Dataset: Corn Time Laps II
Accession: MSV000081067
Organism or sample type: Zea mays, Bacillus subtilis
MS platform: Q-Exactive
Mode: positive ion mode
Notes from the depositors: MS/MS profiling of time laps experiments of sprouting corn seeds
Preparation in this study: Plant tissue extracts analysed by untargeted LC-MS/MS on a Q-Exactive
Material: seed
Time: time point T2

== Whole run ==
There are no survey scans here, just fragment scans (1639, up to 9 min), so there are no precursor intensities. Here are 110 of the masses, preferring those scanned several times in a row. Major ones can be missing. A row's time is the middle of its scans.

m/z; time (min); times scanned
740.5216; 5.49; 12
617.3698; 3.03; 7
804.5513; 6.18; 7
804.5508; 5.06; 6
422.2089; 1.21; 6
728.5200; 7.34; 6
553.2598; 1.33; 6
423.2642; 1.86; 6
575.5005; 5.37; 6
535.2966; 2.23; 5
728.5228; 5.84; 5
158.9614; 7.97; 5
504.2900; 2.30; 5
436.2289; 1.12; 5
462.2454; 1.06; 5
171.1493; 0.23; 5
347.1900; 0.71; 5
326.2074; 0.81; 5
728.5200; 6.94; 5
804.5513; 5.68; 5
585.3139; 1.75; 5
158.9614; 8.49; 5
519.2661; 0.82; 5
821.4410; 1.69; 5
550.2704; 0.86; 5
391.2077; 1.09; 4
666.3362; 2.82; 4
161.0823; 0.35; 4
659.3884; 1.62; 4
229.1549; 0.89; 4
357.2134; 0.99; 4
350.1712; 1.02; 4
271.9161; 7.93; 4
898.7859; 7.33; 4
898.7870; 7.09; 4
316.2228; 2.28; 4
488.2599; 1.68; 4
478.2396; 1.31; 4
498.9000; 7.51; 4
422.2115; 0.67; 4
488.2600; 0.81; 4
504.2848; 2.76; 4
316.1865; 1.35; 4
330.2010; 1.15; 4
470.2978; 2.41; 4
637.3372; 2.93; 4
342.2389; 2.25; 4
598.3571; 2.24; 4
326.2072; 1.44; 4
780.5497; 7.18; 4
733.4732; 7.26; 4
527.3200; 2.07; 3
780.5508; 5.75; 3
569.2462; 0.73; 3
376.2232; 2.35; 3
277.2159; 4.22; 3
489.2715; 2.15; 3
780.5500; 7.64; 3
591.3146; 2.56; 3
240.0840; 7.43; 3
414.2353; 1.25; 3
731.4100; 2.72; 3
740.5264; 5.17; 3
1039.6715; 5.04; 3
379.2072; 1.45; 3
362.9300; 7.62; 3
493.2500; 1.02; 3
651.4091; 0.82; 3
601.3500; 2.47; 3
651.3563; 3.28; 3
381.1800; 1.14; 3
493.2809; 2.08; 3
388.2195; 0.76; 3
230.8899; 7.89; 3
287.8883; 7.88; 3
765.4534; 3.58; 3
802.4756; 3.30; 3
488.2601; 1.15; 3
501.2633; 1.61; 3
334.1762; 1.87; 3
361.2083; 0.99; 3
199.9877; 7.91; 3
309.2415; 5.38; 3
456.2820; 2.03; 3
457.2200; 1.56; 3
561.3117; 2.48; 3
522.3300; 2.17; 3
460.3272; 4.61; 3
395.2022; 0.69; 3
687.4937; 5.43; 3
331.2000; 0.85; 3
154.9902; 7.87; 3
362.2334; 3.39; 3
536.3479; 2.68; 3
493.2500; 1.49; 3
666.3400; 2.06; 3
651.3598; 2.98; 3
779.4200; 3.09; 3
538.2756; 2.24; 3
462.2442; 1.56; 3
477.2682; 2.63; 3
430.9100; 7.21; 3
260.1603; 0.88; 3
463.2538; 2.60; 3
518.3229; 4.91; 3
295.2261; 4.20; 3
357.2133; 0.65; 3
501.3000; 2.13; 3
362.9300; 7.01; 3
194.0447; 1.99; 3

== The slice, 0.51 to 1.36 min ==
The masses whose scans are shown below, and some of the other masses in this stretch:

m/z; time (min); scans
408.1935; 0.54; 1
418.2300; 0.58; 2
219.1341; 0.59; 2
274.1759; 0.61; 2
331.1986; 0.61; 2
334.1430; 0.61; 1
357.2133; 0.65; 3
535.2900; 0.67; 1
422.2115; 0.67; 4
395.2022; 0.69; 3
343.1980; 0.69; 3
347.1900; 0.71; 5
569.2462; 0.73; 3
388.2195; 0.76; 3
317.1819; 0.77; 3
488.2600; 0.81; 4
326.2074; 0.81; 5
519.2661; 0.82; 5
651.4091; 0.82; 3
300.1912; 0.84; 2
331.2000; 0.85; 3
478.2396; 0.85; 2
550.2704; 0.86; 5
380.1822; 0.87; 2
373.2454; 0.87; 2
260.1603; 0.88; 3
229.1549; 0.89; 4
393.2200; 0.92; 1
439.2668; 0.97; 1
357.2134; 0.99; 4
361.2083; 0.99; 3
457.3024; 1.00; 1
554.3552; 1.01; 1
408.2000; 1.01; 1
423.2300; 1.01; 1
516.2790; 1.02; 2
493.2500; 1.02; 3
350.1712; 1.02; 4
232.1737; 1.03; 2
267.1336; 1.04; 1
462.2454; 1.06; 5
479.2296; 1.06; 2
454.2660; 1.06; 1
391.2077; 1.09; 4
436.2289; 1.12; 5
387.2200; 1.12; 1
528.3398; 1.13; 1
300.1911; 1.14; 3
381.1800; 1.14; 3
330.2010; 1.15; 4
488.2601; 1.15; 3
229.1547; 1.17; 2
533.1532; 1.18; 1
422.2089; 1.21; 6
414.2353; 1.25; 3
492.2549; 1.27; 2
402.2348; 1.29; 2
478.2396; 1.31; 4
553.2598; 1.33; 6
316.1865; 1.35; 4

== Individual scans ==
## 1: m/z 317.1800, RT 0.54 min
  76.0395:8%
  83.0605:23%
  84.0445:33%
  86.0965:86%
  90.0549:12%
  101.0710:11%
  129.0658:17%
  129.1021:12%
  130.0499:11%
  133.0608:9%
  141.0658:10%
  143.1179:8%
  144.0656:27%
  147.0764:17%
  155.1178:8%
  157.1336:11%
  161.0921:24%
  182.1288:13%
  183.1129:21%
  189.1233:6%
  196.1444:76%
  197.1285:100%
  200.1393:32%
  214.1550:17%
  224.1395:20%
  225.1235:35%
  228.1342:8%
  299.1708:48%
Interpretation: [M+H]+ of C13H24N4O5; a weak lead is Gln-Leu-Gly, CC(C)CC(NC(=O)C(N)CCC(N)=O)C(=O)NCC(=O)O or something close to it. Estimated probability 0.50. Class: Polypeptides.
Assigned peaks: 299.1708 C13H23N4O4+ loss of H2O; 228.1342 C10H18N3O3+ loss of C3H7NO2; 225.1235 C11H17N2O3+ loss of C2H8N2O2; 224.1395 C11H18N3O2+ loss of C2H7NO3; 214.1550 C10H20N3O2+ loss of C3H5NO3; 200.1393 C9H18N3O2+ loss of C4H7NO3; 197.1285 C10H17N2O2+ loss of C3H8N2O3; 196.1444 C10H18N3O+ loss of C3H7NO4; 189.1233 C8H17N2O3+ loss of C5H8N2O2; 183.1129 C9H15N2O2+ loss of C4H10N2O3; 182.1288 C9H16N3O+ loss of C4H9NO4; 161.0921 C6H13N2O3+ loss of C7H12N2O2; 157.1336 C8H17N2O+ loss of C5H8N2O4; 155.1178 C8H15N2O+ loss of C5H10N2O4; 147.0764 C5H11N2O3+ loss of C8H14N2O2; 144.0656 C6H10NO3+ loss of C7H15N3O2; 143.1179 C7H15N2O+ loss of C6H10N2O4; 141.0658 C6H9N2O2+ loss of C7H16N2O3; 133.0608 C4H9N2O3+ loss of C9H16N2O2; 130.0499 C5H8NO3+ loss of C8H17N3O2; 129.1021 C6H13N2O+ loss of C7H12N2O4; 129.0658 C5H9N2O2+ loss of C8H16N2O3; 101.0710 C4H9N2O+; 90.0549 C3H8NO2+; 86.0965 C5H12N+; 84.0445 C4H6NO+; 83.0605 C4H7N2+; 76.0395 C2H6NO2+
Candidates for C13H24N4O5 [M+H]+, with the chance of each: 26% Gln-Leu-Gly, CC(C)CC(NC(=O)C(N)CCC(N)=O)C(=O)NCC(=O)O; 74% none of these

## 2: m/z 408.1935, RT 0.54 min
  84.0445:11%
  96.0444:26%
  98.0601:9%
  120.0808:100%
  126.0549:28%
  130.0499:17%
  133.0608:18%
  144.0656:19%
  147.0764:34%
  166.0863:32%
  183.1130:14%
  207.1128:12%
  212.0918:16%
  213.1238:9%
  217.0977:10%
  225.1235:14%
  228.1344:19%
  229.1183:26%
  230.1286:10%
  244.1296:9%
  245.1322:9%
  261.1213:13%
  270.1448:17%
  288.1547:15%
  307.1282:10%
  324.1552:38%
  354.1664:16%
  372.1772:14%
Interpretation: Fragments with one fitting formula: 147.0764 C5H11N2O3+, 144.0656 C6H10NO3+, 130.0499 C5H8NO3+, 120.0808 C8H10N+, 84.0445 C4H6NO+.

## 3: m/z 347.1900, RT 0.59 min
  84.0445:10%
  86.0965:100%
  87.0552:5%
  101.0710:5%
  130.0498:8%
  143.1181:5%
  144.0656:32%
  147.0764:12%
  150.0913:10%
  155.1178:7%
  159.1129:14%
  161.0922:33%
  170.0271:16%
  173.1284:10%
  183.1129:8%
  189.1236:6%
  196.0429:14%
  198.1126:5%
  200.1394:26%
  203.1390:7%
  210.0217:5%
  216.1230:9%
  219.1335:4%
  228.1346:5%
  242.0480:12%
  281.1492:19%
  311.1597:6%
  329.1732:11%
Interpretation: Fragments with one fitting formula: 147.0764 C5H11N2O3+, 144.0656 C6H10NO3+, 130.0498 C5H8NO3+, 86.0965 C5H12N+, 84.0445 C4H6NO+.

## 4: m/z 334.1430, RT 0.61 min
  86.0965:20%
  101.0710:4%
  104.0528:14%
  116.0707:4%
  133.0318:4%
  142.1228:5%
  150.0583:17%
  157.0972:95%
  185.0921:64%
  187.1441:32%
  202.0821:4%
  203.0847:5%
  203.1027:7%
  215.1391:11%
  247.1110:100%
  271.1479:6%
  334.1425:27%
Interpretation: [M+H]+ of C13H23N3O5S; a weak lead is Ser-Pro-Met, CSCCC(NC(=O)C1CCCN1C(=O)C(N)CO)C(=O)O or something close to it. Estimated probability 0.51.
Assigned peaks: 334.1425 C13H24N3O5S+ (precursor); 247.1110 C10H19N2O3S+ loss of C3H5NO2; 215.1391 C10H19N2O3+ loss of C3H5NO2S; 203.1027 C8H15N2O4+ loss of C5H9NOS; 203.0847 C8H15N2O2S+ loss of C5H9NO3; 187.1441 C9H19N2O2+ loss of C4H5NO3S; 185.0921 C8H13N2O3+ loss of C5H11NO2S; 157.0972 C7H13N2O2+ loss of C6H11NO3S; 150.0583 C5H12NO2S+ loss of C8H12N2O3; 142.1228 C8H16NO+ loss of C5H8N2O4S; 104.0528 C4H10NS+; 86.0965 C5H12N+
Candidates for C13H23N3O5S [M+H]+, with the chance of each: 38% Ser-Pro-Met, CSCCC(NC(=O)C1CCCN1C(=O)C(N)CO)C(=O)O; 62% none of these

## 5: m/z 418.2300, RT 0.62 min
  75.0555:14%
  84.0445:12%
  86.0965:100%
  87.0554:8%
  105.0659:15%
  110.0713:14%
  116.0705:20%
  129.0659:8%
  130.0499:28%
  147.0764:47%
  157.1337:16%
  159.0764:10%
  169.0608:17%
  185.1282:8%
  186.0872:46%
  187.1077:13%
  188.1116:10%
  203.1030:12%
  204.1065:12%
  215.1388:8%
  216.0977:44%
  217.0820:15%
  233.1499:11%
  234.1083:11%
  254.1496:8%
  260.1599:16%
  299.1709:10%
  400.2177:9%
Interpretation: Tentative composition C17H32N5O7+. Estimated probability 0.72.
Assigned peaks: 400.2177 C17H30N5O6+ loss of H2O; 299.1709 C13H23N4O4+ loss of C4H9NO3; 260.1599 C11H22N3O4+ loss of C6H10N2O3; 254.1496 C12H20N3O3+ loss of C5H12N2O4; 234.1083 C8H16N3O5+ loss of C9H16N2O2; 233.1499 C10H21N2O4+ loss of C7H11N3O3; 217.0820 C8H13N2O5+; 216.0977 C8H14N3O4+; 215.1388 C10H19N2O3+; 203.1030 C8H15N2O4+; 187.1077 C8H15N2O3+; 186.0872 C7H12N3O3+; 185.1282 C9H17N2O2+; 169.0608 C7H9N2O3+; 159.0764 C6H11N2O3+; 157.1337 C8H17N2O+; 147.0764 C5H11N2O3+; 130.0499 C5H8NO3+; 129.0659 C5H9N2O2+; 116.0705 C5H10NO2+; 110.0713 C5H8N3+; 105.0659 C3H9N2O2+; 87.0554 C3H7N2O+; 86.0965 C5H12N+; 84.0445 C4H6NO+; 75.0555 C2H7N2O+
Candidates for C17H31N5O7 [M+H]+, with the chance of each: 15% CCC(C)C(N)C(=O)NC(C)C(=O)NC(CO)C(=O)NCC(=O)NC(C)C(=O)O; 3% CCC(C)C(N)C(=O)NC(C)C(=O)NC(CO)C(=O)NC(CCC(N)=O)C(=O)O (in silico); 82% none of these

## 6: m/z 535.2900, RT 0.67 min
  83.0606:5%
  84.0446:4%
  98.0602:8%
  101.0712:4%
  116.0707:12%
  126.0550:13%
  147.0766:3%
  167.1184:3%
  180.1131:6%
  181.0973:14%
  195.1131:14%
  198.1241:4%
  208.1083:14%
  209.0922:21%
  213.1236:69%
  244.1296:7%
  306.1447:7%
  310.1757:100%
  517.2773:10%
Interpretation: Tentative composition C25H39N6O7+. This ion alone may not settle the call. Estimated probability 0.62.
Assigned peaks: 517.2773 C25H37N6O6+ loss of H2O; 310.1757 C15H24N3O4+; 306.1447 C15H20N3O4+; 244.1296 C10H18N3O4+; 213.1236 C10H17N2O3+; 209.0922 C10H13N2O3+; 208.1083 C10H14N3O2+; 198.1241 C9H16N3O2+; 195.1131 C10H15N2O2+; 181.0973 C9H13N2O2+; 180.1131 C9H14N3O+; 126.0550 C6H8NO2+; 116.0707 C5H10NO2+; 98.0602 C5H8NO+; 84.0446 C4H6NO+; 83.0606 C4H7N2+

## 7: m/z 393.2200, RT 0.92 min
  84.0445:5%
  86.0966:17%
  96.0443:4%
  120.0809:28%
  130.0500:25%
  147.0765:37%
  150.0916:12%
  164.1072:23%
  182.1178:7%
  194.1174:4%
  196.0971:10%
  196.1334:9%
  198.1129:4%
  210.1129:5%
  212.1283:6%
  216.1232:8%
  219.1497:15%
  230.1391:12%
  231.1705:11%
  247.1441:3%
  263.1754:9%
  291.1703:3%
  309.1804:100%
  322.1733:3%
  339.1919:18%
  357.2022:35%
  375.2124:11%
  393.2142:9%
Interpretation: Fragments with one fitting formula: 130.0500 C5H8NO3+, 120.0809 C8H10N+, 86.0966 C5H12N+, 84.0445 C4H6NO+.

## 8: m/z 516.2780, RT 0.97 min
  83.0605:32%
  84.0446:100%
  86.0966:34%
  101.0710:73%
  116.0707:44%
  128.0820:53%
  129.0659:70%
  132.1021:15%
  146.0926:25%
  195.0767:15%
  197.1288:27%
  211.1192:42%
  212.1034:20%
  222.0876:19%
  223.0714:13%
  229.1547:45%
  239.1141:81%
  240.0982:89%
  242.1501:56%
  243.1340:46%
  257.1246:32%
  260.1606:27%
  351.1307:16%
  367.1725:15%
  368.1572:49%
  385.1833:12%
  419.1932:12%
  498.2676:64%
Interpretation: C21H38N7O8+; most likely C21H37N7O8 as [M+H]+. No structure assigned. Estimated probability 0.97.
Assigned peaks: 498.2676 C21H36N7O7+ loss of H2O; 419.1932 C20H27N4O6+; 368.1572 C15H22N5O6+ loss of C6H16N2O2; 367.1725 C15H23N6O5+ loss of C6H15NO3; 351.1307 C17H21NO7+•; 242.1501 C11H20N3O3+; 229.1547 C11H21N2O3+; 222.0876 C10H12N3O3+; 212.1034 C9H14N3O3+; 211.1192 C9H15N4O2+; 197.1288 C10H17N2O2+; 195.0767 C9H11N2O3+; 146.0926 C5H12N3O2+; 132.1021 C6H14NO2+; 129.0659 C5H9N2O2+; 128.0820 C5H10N3O+; 116.0707 C5H10NO2+; 101.0710 C4H9N2O+; 86.0966 C5H12N+; 84.0446 C4H6NO+; 83.0605 C4H7N2+
Candidates for C21H37N7O8 [M+H]+, with the chance of each: 7% CC(C)CC(NC(=O)C(CCC(N)=O)NC(=O)C(CCC(N)=O)NC(=O)C(N)CCC(N)=O)C(=O)O (in silico); 5% CCC(C)C(NC(=O)C(CCC(N)=O)NC(=O)C(CCC(N)=O)NC(=O)C(N)CCC(N)=O)C(=O)O (in silico); 88% none of these

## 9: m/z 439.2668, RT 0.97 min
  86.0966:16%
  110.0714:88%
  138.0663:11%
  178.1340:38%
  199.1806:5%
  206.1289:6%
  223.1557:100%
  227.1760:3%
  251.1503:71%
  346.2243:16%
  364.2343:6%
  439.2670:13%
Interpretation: C20H35N6O5+; most likely C20H34N6O5 as [M+H]+. No structure assigned. Estimated probability 1.00. Class: Polypeptides.
Assigned peaks: 439.2670 C20H35N6O5+ (precursor); 364.2343 C18H30N5O3+ loss of C2H5NO2; 346.2243 C18H28N5O2+ loss of C2H7NO3; 251.1503 C12H19N4O2+ loss of C8H16N2O3; 206.1289 C11H16N3O+; 199.1806 C11H23N2O+; 178.1340 C10H16N3+; 138.0663 C6H8N3O+; 110.0714 C5H8N3+; 86.0966 C5H12N+

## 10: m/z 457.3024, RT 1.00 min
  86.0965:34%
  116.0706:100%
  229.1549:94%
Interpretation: The ion is C22H41N4O6+. Estimated probability 0.98.
Assigned peaks: 229.1549 C11H21N2O3+; 116.0706 C5H10NO2+; 86.0965 C5H12N+

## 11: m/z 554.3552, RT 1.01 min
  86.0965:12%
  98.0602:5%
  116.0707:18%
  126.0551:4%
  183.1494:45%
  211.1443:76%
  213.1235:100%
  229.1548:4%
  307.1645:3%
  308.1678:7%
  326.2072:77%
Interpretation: Tentative composition C27H48N5O7+. Estimated probability 0.51.
Assigned peaks: 326.2072 C16H28N3O4+; 213.1235 C10H17N2O3+; 211.1443 C11H19N2O2+; 183.1494 C10H19N2O+; 126.0551 C6H8NO2+; 116.0707 C5H10NO2+; 98.0602 C5H8NO+; 86.0965 C5H12N+

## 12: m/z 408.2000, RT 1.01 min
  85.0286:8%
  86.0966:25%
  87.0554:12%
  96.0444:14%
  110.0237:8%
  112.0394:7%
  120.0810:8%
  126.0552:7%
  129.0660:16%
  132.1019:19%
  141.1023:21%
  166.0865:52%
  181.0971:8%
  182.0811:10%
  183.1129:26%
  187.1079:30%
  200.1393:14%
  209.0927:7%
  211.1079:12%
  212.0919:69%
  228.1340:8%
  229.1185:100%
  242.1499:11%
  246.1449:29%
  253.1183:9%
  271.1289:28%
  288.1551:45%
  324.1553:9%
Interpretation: C16H30N3O9+; most likely C16H29N3O9 as [M+H]+. No structure assigned. Estimated probability 1.00.
Assigned peaks: 324.1553 C15H22N3O5+; 288.1551 C12H22N3O5+ loss of C4H8O4; 271.1289 C12H19N2O5+ loss of C4H11NO4; 246.1449 C10H20N3O4+ loss of C6H10O5; 242.1499 C11H20N3O3+ loss of C5H10O6; 229.1185 C10H17N2O4+ loss of C6H13NO5; 228.1340 C10H18N3O3+ loss of C6H12O6; 212.0919 C10H14NO4+ loss of C6H16N2O5; 211.1079 C10H15N2O3+ loss of C6H15NO6; 209.0927 C10H13N2O3+; 200.1393 C9H18N3O2+; 187.1079 C8H15N2O3+; 183.1129 C9H15N2O2+; 182.0811 C9H12NO3+; 181.0971 C9H13N2O2+; 166.0865 C9H12NO2+; 141.1023 C7H13N2O+; 132.1019 C6H14NO2+; 129.0660 C5H9N2O2+; 126.0552 C6H8NO2+; 120.0810 C8H10N+; 112.0394 C5H6NO2+; 110.0237 C5H4NO2+; 96.0444 C5H6NO+; 87.0554 C3H7N2O+; 86.0966 C5H12N+; 85.0286 C4H5O2+
Candidates for C16H29N3O9 [M+H]+, with the chance of each: 11% CC(C)CC(NC(=O)C(N)CC(=O)NC1OC(CO)C(O)C(O)C1O)C(=O)O (in silico); 4% CCC(C)C(NC(=O)C(N)CC(=O)NC1OC(CO)C(O)C(O)C1O)C(=O)O (in silico); 85% none of these

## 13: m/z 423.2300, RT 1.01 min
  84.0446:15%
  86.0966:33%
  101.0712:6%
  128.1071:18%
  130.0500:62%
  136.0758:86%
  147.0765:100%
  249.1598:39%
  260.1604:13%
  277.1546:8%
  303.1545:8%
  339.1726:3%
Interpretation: Fragments with one fitting formula: 130.0500 C5H8NO3+, 101.0712 C4H9N2O+, 86.0966 C5H12N+, 84.0446 C4H6NO+. Ranked ion formulas (unconfirmed): C22H35N2O4S+ 0.16.

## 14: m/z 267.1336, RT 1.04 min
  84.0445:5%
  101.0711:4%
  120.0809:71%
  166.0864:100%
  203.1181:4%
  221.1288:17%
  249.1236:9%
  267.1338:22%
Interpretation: The ion is C13H19N2O4+. Estimated probability 1.00. Class: Carboxylic acids and derivatives.
Assigned peaks: 267.1338 C13H19N2O4+ (precursor); 249.1236 C13H17N2O3+ loss of H2O; 221.1288 C12H17N2O2+ loss of CH2O2; 203.1181 C12H15N2O+ loss of CH2O2 + H2O; 166.0864 C9H12NO2+ loss of C4H7NO2; 120.0809 C8H10N+ loss of C5H9NO4; 84.0445 C4H6NO+ loss of C9H13NO3

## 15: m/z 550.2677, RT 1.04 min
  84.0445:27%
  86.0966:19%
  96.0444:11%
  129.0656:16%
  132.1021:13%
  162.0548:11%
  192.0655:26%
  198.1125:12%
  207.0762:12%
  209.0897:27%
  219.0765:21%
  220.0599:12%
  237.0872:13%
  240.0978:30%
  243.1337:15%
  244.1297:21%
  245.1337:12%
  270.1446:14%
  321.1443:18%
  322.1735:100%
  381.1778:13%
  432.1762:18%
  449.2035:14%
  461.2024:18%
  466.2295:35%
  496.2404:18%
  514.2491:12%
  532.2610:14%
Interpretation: Formula C27H32FN9O3 ([M+H]+), rings plus double bonds: 16. No structure assigned.
Assigned peaks: 532.2610 C27H31FN9O2+ loss of H2O; 514.2491 C27H29FN9O+ loss of 2 H2O; 496.2404 C27H27FN9+ loss of 3 H2O; 466.2295 C22H28N9O3+ loss of C5H5F; 461.2024 C23H25N8O3+ loss of C4H8FN; 449.2035 C22H25N8O3+ loss of C5H8FN; 432.1762 C22H22N7O3+ loss of C5H11FN2; 244.1297 C11H14N7+; 219.0765 C11H11N2O3+; 198.1125 C10H16NO3+; 192.0655 C10H10NO3+; 162.0548 C9H8NO2+; 132.1021 C6H14NO2+; 129.0656 C5H9N2O2+; 96.0444 C5H6NO+; 86.0966 C5H12N+; 84.0445 C4H6NO+

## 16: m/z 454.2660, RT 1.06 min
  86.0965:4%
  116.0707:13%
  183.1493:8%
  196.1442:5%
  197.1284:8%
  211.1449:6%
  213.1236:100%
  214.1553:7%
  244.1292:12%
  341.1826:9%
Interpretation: Fragments with one fitting formula: 116.0707 C5H10NO2+.

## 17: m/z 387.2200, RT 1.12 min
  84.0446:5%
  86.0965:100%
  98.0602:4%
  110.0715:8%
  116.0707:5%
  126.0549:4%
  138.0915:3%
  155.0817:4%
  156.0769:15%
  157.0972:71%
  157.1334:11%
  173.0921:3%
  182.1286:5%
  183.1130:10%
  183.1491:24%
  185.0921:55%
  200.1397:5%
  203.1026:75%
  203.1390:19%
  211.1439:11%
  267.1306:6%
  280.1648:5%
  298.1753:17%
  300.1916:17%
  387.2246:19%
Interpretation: Tentative composition C17H31N4O6+. Estimated probability 0.79.
Assigned peaks: 387.2246 C17H31N4O6+ (precursor); 300.1916 C14H26N3O4+ loss of C3H5NO2; 298.1753 C14H24N3O4+ loss of C3H7NO2; 280.1648 C14H22N3O3+ loss of C3H9NO3; 267.1306 C8H19N4O6+ loss of C9H12; 211.1439 C11H19N2O2+ loss of C6H12N2O4; 203.1390 C9H19N2O3+ loss of C8H12N2O3; 203.1026 C8H15N2O4+ loss of C9H16N2O2; 200.1397 C9H18N3O2+ loss of C8H13NO4; 185.0921 C8H13N2O3+; 183.1491 C10H19N2O+; 183.1130 C9H15N2O2+; 182.1286 C9H16N3O+; 157.1334 C8H17N2O+; 157.0972 C7H13N2O2+; 156.0769 C6H10N3O2+; 126.0549 C6H8NO2+; 116.0707 C5H10NO2+; 110.0715 C5H8N3+; 98.0602 C5H8NO+; 86.0965 C5H12N+; 84.0446 C4H6NO+

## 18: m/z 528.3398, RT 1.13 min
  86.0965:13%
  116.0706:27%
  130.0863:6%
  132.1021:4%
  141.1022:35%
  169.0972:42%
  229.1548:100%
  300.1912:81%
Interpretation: Fragments with one fitting formula: 116.0706 C5H10NO2+, 86.0965 C5H12N+.

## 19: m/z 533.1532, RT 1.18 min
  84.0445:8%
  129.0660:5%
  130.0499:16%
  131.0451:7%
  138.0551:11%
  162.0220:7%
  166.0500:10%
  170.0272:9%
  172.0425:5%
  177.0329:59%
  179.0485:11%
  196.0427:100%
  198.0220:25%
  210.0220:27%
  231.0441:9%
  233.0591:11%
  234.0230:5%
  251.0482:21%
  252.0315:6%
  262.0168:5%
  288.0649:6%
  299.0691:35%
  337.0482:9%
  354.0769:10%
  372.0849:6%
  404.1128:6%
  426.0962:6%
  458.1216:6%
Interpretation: C20H29N4O11S+; most likely C20H28N4O11S as [M+H]+. No structure assigned. Estimated probability 0.81.
Assigned peaks: 458.1216 C18H24N3O9S+ loss of C2H5NO2; 426.0962 C17H20N3O8S+ loss of C3H9NO3; 404.1128 C15H22N3O8S+ loss of C5H7NO3; 337.0482 C14H13N2O6S+ loss of C6H16N2O5; 299.0691 C12H15N2O5S+; 210.0220 C9H8NO3S+; 198.0220 C8H8NO3S+; 196.0427 C9H10NO2S+; 172.0425 C7H10NO2S+; 170.0272 C7H8NO2S+; 166.0500 C8H8NO3+; 162.0220 C5H8NO3S+; 138.0551 C7H8NO2+; 131.0451 C4H7N2O3+; 130.0499 C5H8NO3+; 129.0660 C5H9N2O2+; 84.0445 C4H6NO+

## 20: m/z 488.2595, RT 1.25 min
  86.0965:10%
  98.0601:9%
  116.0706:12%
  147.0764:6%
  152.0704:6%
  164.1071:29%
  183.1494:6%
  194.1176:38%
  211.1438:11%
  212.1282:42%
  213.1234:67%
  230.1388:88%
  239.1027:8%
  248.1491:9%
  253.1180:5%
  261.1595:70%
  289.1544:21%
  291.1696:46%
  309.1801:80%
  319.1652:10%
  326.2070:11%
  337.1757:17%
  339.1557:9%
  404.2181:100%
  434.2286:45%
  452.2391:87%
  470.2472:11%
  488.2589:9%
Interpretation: C22H38N3O9+; most likely C22H37N3O9 as [M+H]+. No structure assigned. Estimated probability 0.85.
Assigned peaks: 488.2589 C22H38N3O9+ (precursor); 470.2472 C22H36N3O8+ loss of H2O; 452.2391 C22H34N3O7+ loss of 2 H2O; 434.2286 C22H32N3O6+ loss of 3 H2O; 404.2181 C21H30N3O5+; 339.1557 C16H23N2O6+ loss of C6H15NO3; 337.1757 C17H25N2O5+ loss of C5H13NO4; 326.2070 C16H28N3O4+ loss of C6H10O5; 309.1801 C16H25N2O4+ loss of C6H13NO5; 291.1696 C16H23N2O3+ loss of C6H15NO6; 261.1595 C15H21N2O2+; 253.1180 C12H17N2O4+; 248.1491 C11H22NO5+; 239.1027 C11H15N2O4+; 230.1388 C11H20NO4+; 213.1234 C10H17N2O3+; 212.1282 C11H18NO3+; 211.1438 C11H19N2O2+; 194.1176 C11H16NO2+; 183.1494 C10H19N2O+; 164.1071 C10H14NO+; 152.0704 C8H10NO2+; 147.0764 C5H11N2O3+; 116.0706 C5H10NO2+; 98.0601 C5H8NO+; 86.0965 C5H12N+
Candidates for C22H37N3O9 [M+H]+, with the chance of each: 9% CC(C)CC(NCC(=O)C(O)C(O)C(O)CO)C(=O)N1CCCC1C(=O)N1CCCC1C(=O)O (in silico); 5% CCC(C)C(NCC(=O)C(O)C(O)C(O)CO)C(=O)N1CCCC1C(=O)N1CCCC1C(=O)O (in silico); 86% none of these

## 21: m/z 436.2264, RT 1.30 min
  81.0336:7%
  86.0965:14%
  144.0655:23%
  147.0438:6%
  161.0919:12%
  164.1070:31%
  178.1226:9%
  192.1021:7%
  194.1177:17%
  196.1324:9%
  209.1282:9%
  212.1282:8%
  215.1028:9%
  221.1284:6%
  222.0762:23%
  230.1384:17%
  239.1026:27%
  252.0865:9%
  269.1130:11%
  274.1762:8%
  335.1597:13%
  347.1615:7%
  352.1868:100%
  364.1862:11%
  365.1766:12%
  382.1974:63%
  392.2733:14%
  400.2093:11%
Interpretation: Tentative composition C18H34N3O9+. A better scan would help confirm this. Estimated probability 0.66.
Assigned peaks: 400.2093 C18H30N3O7+ loss of 2 H2O; 382.1974 C18H28N3O6+ loss of 3 H2O; 364.1862 C18H26N3O5+; 352.1868 C17H26N3O5+; 347.1615 C18H23N2O5+; 335.1597 C17H23N2O5+; 274.1762 C12H24N3O4+ loss of C6H10O5; 239.1026 C11H15N2O4+; 230.1384 C11H20NO4+; 222.0762 C11H12NO4+; 221.1284 C12H17N2O2+; 215.1028 C9H15N2O4+; 212.1282 C11H18NO3+; 209.1282 C11H17N2O2+; 196.1324 C11H18NO2+; 194.1177 C11H16NO2+; 192.1021 C11H14NO2+; 178.1226 C11H16NO+; 164.1070 C10H14NO+; 161.0919 C6H13N2O3+; 147.0438 C9H7O2+; 144.0655 C6H10NO3+; 86.0965 C5H12N+; 81.0336 C5H5O+

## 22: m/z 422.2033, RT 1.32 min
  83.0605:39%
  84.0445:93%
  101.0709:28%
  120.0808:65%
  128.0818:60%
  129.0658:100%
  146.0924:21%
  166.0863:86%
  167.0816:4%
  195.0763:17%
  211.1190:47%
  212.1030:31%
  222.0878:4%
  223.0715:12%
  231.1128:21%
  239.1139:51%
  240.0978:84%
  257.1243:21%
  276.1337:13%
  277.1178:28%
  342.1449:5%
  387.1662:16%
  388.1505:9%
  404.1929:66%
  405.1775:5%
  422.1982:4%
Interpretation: [M+H]+ of C19H27N5O6; probably Gln-Gln-Phe, NC(=O)CCC(N)C(=O)NC(CCC(N)=O)C(=O)NC(Cc1ccccc1)C(=O)O or a near isomer. Estimated probability 0.72.
Assigned peaks: 405.1775 C19H25N4O6+ loss of NH3; 404.1929 C19H26N5O5+ loss of H2O; 387.1662 C19H23N4O5+ loss of H2O + NH3; 342.1449 C18H20N3O4+; 277.1178 C14H17N2O4+ loss of C5H11N3O2; 276.1337 C14H18N3O3+ loss of C5H10N2O3; 257.1243 C10H17N4O4+ loss of C9H11NO2; 240.0978 C10H14N3O4+ loss of C9H14N2O2; 239.1139 C10H15N4O3+ loss of C9H13NO3; 231.1128 C13H15N2O2+ loss of C6H13N3O4; 223.0715 C10H11N2O4+ loss of C9H17N3O2; 222.0878 C10H12N3O3+; 212.1030 C9H14N3O3+; 195.0763 C9H11N2O3+; 167.0816 C8H11N2O2+; 166.0863 C9H12NO2+; 146.0924 C5H12N3O2+; 129.0658 C5H9N2O2+; 128.0818 C5H10N3O+; 120.0808 C8H10N+; 101.0709 C4H9N2O+; 84.0445 C4H6NO+; 83.0605 C4H7N2+

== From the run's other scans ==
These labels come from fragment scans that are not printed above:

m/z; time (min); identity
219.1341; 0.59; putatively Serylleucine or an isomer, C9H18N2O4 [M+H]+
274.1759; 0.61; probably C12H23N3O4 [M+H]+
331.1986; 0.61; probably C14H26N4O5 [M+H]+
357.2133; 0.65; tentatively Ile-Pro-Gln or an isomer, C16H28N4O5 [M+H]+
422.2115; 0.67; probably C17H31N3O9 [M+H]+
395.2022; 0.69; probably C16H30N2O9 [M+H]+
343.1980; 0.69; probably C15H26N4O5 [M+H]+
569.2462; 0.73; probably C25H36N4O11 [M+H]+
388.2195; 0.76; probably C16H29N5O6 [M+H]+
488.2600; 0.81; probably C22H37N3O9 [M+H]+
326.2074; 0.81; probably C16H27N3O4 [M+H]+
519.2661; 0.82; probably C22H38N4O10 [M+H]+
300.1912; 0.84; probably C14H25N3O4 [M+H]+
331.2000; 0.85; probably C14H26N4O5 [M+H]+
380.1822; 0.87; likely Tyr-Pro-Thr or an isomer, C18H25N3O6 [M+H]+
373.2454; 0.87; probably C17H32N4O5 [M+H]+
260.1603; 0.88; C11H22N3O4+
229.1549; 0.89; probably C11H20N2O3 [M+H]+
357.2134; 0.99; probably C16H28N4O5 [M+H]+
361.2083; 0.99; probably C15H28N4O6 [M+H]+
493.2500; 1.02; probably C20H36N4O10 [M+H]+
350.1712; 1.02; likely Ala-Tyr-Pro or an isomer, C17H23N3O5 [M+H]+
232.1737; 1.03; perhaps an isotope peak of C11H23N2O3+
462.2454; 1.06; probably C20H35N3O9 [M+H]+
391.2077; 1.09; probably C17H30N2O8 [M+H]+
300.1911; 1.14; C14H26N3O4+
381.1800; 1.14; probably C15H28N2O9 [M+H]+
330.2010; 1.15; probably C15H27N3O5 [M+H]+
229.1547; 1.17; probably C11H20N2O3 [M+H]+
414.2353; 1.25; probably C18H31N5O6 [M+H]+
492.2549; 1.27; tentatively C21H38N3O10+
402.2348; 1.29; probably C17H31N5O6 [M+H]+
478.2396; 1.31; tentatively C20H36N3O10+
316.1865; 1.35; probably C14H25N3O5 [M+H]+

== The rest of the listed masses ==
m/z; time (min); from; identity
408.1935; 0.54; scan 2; unknown
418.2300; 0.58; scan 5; tentatively C17H32N5O7+
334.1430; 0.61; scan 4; tentatively Ser-Pro-Met or an isomer, C13H23N3O5S [M+H]+
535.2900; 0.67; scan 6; tentatively C25H39N6O7+
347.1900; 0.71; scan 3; unknown
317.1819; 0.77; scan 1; tentatively Gln-Leu-Gly or an isomer, C13H24N4O5 [M+H]+
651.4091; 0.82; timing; probably [2M+H]+ of the molecule that gives 326.2074 (C16H27N3O4)
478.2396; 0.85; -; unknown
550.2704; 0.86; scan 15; probably C27H32FN9O3 [M+H]+
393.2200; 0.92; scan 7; unknown
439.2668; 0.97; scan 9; probably C20H34N6O5 [M+H]+
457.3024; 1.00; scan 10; C22H41N4O6+
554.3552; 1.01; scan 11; tentatively C27H48N5O7+
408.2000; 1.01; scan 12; probably C16H29N3O9 [M+H]+
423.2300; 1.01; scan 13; unknown
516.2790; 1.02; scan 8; probably C21H37N7O8 [M+H]+
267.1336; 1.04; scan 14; C13H19N2O4+
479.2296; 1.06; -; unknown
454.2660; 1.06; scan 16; unknown
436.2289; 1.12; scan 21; tentatively C18H34N3O9+
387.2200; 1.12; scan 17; tentatively C17H31N4O6+
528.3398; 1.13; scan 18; unknown
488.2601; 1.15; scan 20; probably C22H37N3O9 [M+H]+
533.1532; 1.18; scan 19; probably C20H28N4O11S [M+H]+
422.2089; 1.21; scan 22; likely Gln-Gln-Phe or an isomer, C19H27N5O6 [M+H]+
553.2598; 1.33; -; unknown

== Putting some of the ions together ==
- At 0.81 min, 2 masses probably come from one molecule, C16H27N3O4: 326.2074 [M+H]+ and 651.4091 [2M+H]+.